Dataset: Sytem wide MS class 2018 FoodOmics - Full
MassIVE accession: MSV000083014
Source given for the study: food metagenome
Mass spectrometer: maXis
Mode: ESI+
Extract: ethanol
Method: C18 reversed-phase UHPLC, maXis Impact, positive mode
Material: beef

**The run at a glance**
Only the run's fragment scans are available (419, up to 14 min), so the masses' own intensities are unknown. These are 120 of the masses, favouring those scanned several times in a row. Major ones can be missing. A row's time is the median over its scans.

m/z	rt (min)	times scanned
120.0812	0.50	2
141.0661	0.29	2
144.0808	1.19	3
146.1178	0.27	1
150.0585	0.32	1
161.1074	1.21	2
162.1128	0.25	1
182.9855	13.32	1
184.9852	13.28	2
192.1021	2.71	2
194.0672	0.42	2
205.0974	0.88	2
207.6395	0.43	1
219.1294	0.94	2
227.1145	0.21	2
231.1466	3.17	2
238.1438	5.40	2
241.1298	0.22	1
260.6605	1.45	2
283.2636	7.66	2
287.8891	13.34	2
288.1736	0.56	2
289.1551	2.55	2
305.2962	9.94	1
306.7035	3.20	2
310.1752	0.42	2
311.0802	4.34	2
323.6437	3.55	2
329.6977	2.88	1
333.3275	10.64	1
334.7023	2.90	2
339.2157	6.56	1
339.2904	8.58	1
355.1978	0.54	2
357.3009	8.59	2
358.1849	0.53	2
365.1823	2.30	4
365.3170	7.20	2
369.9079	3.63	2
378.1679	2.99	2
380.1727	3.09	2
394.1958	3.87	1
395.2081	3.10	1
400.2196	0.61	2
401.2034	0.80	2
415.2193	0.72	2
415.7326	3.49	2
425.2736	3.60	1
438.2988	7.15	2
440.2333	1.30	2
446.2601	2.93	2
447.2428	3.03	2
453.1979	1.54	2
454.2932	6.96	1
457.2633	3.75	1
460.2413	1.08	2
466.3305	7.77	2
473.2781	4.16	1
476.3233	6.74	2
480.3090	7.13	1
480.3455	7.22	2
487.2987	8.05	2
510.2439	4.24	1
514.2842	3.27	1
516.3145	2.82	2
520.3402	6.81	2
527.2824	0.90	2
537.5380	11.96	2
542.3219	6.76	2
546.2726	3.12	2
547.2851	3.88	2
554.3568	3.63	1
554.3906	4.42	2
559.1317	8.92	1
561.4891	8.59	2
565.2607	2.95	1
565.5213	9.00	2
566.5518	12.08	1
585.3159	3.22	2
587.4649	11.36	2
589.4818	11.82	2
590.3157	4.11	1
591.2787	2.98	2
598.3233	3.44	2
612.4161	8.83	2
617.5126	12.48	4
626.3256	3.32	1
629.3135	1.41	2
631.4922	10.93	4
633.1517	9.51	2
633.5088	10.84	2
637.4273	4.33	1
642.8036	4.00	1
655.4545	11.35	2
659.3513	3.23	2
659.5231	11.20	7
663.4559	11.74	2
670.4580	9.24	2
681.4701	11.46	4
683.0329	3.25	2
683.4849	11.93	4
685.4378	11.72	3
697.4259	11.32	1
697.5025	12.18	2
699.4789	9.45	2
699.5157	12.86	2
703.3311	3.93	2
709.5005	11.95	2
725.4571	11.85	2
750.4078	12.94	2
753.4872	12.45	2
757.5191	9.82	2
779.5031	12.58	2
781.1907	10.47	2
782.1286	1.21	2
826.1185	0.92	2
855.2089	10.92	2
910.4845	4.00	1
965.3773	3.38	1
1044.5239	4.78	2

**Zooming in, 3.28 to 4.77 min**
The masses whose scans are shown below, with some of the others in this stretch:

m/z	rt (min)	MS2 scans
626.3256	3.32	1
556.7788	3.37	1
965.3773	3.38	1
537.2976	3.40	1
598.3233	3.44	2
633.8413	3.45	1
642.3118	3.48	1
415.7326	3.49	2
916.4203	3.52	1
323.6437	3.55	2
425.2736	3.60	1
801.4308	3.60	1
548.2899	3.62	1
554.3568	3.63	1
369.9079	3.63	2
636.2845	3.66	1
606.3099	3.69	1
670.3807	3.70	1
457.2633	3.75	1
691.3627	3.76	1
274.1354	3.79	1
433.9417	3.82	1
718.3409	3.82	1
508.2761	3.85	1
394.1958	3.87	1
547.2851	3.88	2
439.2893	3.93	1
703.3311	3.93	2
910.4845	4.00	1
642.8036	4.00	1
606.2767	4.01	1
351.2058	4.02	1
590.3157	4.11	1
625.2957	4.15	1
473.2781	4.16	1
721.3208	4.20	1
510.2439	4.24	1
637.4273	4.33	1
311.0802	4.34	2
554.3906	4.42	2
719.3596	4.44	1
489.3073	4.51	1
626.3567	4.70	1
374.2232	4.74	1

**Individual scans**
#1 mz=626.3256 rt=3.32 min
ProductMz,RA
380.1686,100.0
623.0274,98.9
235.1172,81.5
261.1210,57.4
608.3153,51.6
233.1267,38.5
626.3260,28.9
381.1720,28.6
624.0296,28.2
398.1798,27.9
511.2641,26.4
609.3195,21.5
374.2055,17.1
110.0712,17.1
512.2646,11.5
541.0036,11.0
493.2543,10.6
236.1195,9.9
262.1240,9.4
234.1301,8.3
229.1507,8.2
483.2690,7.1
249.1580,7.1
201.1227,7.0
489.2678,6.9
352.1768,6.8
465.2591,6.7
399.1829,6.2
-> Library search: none. No formula scored well. Mass differences fit H2O to 608.3153. By mass alone: 110.0712 C5H8N3+.

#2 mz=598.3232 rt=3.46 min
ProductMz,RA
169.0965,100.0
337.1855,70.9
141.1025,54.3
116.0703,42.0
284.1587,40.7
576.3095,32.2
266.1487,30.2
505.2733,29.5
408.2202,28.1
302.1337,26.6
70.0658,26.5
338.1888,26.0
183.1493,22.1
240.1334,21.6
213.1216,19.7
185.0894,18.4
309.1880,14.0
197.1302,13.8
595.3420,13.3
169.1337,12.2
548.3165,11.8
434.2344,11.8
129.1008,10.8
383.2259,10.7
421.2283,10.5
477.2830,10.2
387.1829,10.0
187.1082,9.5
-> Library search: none. No formula scored well. By mass alone: 116.0703 C5H10NO2+, 70.0658 C4H8N+.

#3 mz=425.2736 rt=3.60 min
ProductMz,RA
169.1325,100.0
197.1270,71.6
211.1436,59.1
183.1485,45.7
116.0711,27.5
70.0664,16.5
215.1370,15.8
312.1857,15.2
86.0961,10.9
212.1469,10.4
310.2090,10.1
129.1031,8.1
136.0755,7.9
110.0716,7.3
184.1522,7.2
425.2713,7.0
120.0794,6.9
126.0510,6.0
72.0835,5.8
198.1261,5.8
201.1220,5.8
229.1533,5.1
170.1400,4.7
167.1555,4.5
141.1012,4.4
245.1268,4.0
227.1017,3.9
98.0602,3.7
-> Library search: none. No formula scored well. By mass alone: 129.1031 C6H13N2O+, 116.0711 C5H10NO2+, 110.0716 C5H8N3+, 86.0961 C5H12N+.

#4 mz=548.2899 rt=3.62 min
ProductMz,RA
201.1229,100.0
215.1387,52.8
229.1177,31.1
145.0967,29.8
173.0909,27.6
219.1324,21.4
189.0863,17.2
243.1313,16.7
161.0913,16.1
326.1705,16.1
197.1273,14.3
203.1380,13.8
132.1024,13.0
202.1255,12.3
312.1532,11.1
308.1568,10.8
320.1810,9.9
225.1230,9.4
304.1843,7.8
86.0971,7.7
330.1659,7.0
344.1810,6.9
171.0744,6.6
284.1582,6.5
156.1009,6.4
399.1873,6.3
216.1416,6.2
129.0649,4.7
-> Likely formula C23H41N5O10 ([M+H]+, ion C23H42N5O10+). Estimated probability 0.95.
Fragment ions:
  86.0971: C5H12N+
  132.1024: C6H14NO2+
  145.0967: C6H13N2O2+
  197.1273: C8H15N5O+•
  229.1177: C8H15N5O3+•
  243.1313: C6H19N4O6+
  284.1582: C8H22N5O6+
  308.1568: C10H22N5O6+
  312.1532: C9H22N5O7+
  330.1659: C14H24N3O6+
  399.1873: C17H27N4O7+

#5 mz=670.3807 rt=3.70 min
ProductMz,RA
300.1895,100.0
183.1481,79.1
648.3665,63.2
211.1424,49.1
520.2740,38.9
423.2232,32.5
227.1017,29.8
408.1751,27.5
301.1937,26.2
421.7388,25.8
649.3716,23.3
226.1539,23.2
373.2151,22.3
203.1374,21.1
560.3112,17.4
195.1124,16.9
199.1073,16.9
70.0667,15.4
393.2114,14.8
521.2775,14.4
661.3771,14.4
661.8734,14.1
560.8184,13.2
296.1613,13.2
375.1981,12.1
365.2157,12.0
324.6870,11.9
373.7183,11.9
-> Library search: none. No formula scored well.

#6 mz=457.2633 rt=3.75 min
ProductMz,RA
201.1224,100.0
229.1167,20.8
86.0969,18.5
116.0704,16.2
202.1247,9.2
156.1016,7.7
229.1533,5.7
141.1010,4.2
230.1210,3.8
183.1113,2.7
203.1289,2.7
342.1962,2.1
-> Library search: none. No formula scored well. By mass alone: 116.0704 C5H10NO2+, 86.0969 C5H12N+.

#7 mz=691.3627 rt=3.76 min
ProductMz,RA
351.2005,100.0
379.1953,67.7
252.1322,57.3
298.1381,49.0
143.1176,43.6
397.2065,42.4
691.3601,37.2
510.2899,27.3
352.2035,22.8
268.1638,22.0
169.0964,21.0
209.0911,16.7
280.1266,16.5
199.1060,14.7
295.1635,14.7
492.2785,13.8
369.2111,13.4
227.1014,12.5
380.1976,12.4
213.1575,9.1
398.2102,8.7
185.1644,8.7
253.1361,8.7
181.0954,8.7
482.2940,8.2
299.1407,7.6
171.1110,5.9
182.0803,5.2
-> Formula only (level 4): C38H43FN10O2, [M+H]+.
Fragment ions:
  143.1176: C7H15N2O+
  295.1635: C11H19N8O2+
  298.1381: C19H19FO2+•
  397.2065: C22H26FN4O2+
  691.3601: C38H44FN10O2+ precursor

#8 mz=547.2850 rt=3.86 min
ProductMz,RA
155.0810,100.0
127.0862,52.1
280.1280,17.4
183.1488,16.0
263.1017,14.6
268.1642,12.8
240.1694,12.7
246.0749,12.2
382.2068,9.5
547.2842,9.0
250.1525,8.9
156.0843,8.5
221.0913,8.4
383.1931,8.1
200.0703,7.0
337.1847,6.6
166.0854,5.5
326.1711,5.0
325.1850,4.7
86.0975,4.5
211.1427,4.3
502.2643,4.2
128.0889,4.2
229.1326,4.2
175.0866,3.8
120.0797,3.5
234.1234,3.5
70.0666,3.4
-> Likely formula C26H38N6O7 ([M+H]+, ion C26H39N6O7+). Estimated probability 0.92. Class: Polypeptides.
Possible structures for C26H38N6O7 [M+H]+ (probability):
  CC(C)CC(NC(=O)C1CCCN1C(=O)CN)C(=O)NC(CC(N)=O)C(=O)NC(Cc1ccccc1)C(=O)O (in silico): 15%
  other: 85%
Fragment ions:
  86.0975: C5H12N+
  127.0862: C6H11N2O+
  240.1694: C10H20N6O+•
  250.1525: C8H20N5O4+
  325.1850: C10H25N6O6+
  326.1711: C15H24N3O5+
  337.1847: C11H25N6O6+
  383.1931: C17H27N4O6+
  547.2842: C26H39N6O7+ precursor

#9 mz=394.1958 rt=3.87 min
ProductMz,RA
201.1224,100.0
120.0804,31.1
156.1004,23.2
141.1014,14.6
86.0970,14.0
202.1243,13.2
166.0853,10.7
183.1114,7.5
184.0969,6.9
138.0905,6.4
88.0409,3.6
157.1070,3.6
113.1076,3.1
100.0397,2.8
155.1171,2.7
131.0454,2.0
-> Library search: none. No formula scored well. By mass alone: 120.0804 C8H10N+, 86.0970 C5H12N+.

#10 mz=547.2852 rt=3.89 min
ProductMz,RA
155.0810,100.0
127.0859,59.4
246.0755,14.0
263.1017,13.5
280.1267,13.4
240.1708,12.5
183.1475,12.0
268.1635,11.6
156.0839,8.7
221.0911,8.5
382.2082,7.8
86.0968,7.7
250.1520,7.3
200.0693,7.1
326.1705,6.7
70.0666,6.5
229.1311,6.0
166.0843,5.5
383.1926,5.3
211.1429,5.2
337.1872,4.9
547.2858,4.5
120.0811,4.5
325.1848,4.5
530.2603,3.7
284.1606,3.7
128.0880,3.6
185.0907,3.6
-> Likely formula C26H38N6O7 ([M+H]+, ion C26H39N6O7+). Estimated probability 0.92. Class: Polypeptides.
Possible structures for C26H38N6O7 [M+H]+ (probability):
  CC(C)CC(NC(=O)C1CCCN1C(=O)CN)C(=O)NC(CC(N)=O)C(=O)NC(Cc1ccccc1)C(=O)O (in silico): 15%
  other: 85%
Fragment ions:
  86.0968: C5H12N+
  120.0811: C8H10N+
  155.0810: C5H9N5O+•
  229.1311: C9H17N4O3+
  240.1708: C12H22N3O2+
  246.0755: C11H10N4O3+•
  250.1520: C8H20N5O4+
  280.1267: C8H18N5O6+
  325.1848: C10H25N6O6+
  337.1872: C16H25N4O4+
  382.2082: C17H28N5O5+
  383.1926: C17H27N4O6+
  547.2858: C26H39N6O7+ precursor

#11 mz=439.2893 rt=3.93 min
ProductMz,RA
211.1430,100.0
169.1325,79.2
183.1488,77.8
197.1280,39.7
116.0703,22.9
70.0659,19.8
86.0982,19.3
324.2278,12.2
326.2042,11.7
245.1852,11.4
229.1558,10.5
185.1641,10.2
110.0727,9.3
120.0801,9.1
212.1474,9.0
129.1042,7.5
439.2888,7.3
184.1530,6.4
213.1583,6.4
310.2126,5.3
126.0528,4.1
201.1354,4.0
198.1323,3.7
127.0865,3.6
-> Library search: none. No formula scored well. By mass alone: 116.0703 C5H10NO2+, 70.0659 C4H8N+.

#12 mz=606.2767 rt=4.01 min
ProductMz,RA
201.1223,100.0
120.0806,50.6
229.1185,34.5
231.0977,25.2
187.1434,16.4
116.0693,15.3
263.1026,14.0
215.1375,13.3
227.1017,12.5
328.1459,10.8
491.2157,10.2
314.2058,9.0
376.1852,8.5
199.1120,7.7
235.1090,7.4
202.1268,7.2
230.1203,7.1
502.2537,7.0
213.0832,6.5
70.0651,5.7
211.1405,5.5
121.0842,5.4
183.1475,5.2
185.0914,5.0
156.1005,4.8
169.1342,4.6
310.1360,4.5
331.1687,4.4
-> Ion formula probably C28H40N5O10+. Estimated probability 0.52.
Fragment ions:
  70.0651: C4H8N+
  120.0806: C8H10N+
  169.1342: C9H17N2O+
  199.1120: C14H15O+
  211.1405: C6H19N4O4+
  213.0832: C4H13N4O6+
  229.1185: C10H17N2O4+
  231.0977: C9H15N2O5+
  235.1090: C12H15N2O3+
  263.1026: C13H15N2O4+
  314.2058: C10H28N5O6+
  491.2157: C23H31N4O8+

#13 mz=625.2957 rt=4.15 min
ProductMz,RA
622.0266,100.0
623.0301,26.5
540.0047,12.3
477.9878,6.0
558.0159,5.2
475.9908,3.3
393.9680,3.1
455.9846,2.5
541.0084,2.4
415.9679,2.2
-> Ion formula probably C29H42N6NaO8+. The call may need more than this one scan. Some main peaks are unassigned, so the spectrum may be mixed.

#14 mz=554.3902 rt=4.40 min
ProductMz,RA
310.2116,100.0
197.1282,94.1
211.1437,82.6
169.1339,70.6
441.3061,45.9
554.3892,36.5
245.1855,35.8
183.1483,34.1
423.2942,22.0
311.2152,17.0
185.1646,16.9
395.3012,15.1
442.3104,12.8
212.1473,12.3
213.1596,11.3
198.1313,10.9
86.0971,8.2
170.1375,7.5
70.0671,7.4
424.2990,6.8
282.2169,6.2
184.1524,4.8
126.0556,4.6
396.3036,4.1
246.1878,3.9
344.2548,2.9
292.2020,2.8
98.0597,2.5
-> Likely formula C28H51N5O6 ([M+H]+, ion C28H52N5O6+). Estimated probability 0.99. Class: Polypeptides.
Fragment ions:
  86.0971: C5H12N+
  126.0556: C6H8NO2+
  169.1339: C9H17N2O+
  185.1646: C10H21N2O+
  197.1282: C10H17N2O2+
  211.1437: C9H17N5O+•
  213.1596: C11H21N2O2+
  395.3012: C21H39N4O3+
  554.3892: C28H52N5O6+ precursor

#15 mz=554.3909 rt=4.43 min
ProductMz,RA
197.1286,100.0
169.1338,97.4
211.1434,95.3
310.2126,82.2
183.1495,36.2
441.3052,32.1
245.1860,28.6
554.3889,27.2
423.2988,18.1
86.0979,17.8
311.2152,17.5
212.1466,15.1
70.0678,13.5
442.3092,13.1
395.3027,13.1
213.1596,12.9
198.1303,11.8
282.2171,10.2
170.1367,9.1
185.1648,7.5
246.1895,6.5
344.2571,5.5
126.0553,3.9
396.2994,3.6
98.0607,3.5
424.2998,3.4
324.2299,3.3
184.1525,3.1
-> Likely formula C28H51N5O6 ([M+H]+, ion C28H52N5O6+). Estimated probability 0.99.
Fragment ions:
  169.1338: C9H17N2O+
  183.1495: C10H19N2O+
  185.1648: C10H21N2O+
  197.1286: C10H17N2O2+
  211.1434: C9H17N5O+•
  213.1596: C11H21N2O2+
  245.1860: C12H25N2O3+
  310.2126: C16H28N3O3+
  395.3027: C21H39N4O3+
  423.2988: C22H39N4O4+
  554.3889: C28H52N5O6+ precursor

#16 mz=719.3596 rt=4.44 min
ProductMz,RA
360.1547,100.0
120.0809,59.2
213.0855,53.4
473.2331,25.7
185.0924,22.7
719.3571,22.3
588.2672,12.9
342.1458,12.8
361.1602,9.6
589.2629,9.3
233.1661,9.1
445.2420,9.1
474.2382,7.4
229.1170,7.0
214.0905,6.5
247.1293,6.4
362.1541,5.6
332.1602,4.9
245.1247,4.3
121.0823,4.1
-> Likely formula C34H50N6O11 ([M+H]+, ion C34H51N6O11+). Estimated probability 0.98.
Fragment ions:
  120.0809: C8H10N+
  185.0924: C8H13N2O3+
  233.1661: C14H21N2O+
  245.1247: C9H17N4O4+
  247.1293: C10H19N2O5+
  342.1458: C18H20N3O4+
  588.2672: C28H38N5O9+
  589.2629: C27H37N6O9+
  719.3571: C34H51N6O11+ precursor

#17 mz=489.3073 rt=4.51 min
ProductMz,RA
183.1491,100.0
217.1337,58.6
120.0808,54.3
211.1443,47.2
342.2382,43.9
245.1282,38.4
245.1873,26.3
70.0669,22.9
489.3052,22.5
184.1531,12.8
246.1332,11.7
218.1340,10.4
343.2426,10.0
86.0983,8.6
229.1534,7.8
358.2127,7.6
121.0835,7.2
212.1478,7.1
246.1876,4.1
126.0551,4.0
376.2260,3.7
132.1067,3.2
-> Likely formula C26H40N4O5 ([M+H]+, ion C26H41N4O5+). Estimated probability 0.98.
Fragment ions:
  120.0808: C8H10N+
  183.1491: C10H19N2O+
  211.1443: C11H19N2O2+
  217.1337: C13H17N2O+
  245.1282: C14H17N2O2+
  245.1873: C12H25N2O3+
  358.2127: C20H28N3O3+
  489.3052: C26H41N4O5+ precursor

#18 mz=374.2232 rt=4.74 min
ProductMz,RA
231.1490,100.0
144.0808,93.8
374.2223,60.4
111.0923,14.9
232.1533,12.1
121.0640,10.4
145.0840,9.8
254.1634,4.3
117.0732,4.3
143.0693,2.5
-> Ion formula C24H28N3O+; adduct and structure open. Estimated probability 0.98. Class: Indoles and derivatives.
Fragment ions:
  111.0923: C6H11N2+
  121.0640: C6H7N3+•
  144.0808: C10H10N+
  231.1490: C14H19N2O+
  374.2223: C24H28N3O+ precursor

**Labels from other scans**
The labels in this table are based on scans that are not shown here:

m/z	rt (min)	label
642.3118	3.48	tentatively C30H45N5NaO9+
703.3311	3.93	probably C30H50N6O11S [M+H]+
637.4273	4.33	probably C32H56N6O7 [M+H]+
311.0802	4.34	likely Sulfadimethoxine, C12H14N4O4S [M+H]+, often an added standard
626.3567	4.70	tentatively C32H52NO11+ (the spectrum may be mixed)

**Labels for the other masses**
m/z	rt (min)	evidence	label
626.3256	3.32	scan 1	unknown
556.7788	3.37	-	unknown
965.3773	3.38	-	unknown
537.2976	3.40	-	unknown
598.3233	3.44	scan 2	unknown
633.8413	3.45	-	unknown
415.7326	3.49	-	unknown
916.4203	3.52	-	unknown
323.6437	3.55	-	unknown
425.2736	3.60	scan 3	unknown
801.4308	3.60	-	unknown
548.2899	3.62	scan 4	probably C23H41N5O10 [M+H]+
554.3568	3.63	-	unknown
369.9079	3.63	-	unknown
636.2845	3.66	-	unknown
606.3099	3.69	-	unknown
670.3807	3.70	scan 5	unknown
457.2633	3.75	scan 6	unknown
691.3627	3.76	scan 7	probably C38H43FN10O2 [M+H]+
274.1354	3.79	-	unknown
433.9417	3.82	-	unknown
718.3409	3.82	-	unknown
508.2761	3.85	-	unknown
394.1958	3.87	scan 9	unknown
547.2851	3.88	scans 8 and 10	probably C26H38N6O7 [M+H]+
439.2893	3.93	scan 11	unknown
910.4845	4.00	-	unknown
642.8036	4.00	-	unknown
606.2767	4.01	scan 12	tentatively C28H40N5O10+
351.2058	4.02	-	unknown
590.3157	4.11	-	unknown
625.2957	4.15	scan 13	tentatively C29H42N6NaO8+ (the spectrum may be mixed)
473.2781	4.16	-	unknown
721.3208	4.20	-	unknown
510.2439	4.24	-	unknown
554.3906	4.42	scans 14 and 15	probably C28H51N5O6 [M+H]+
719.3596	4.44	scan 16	probably C34H50N6O11 [M+H]+
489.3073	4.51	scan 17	probably C26H40N4O5 [M+H]+
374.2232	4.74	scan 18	C24H28N3O+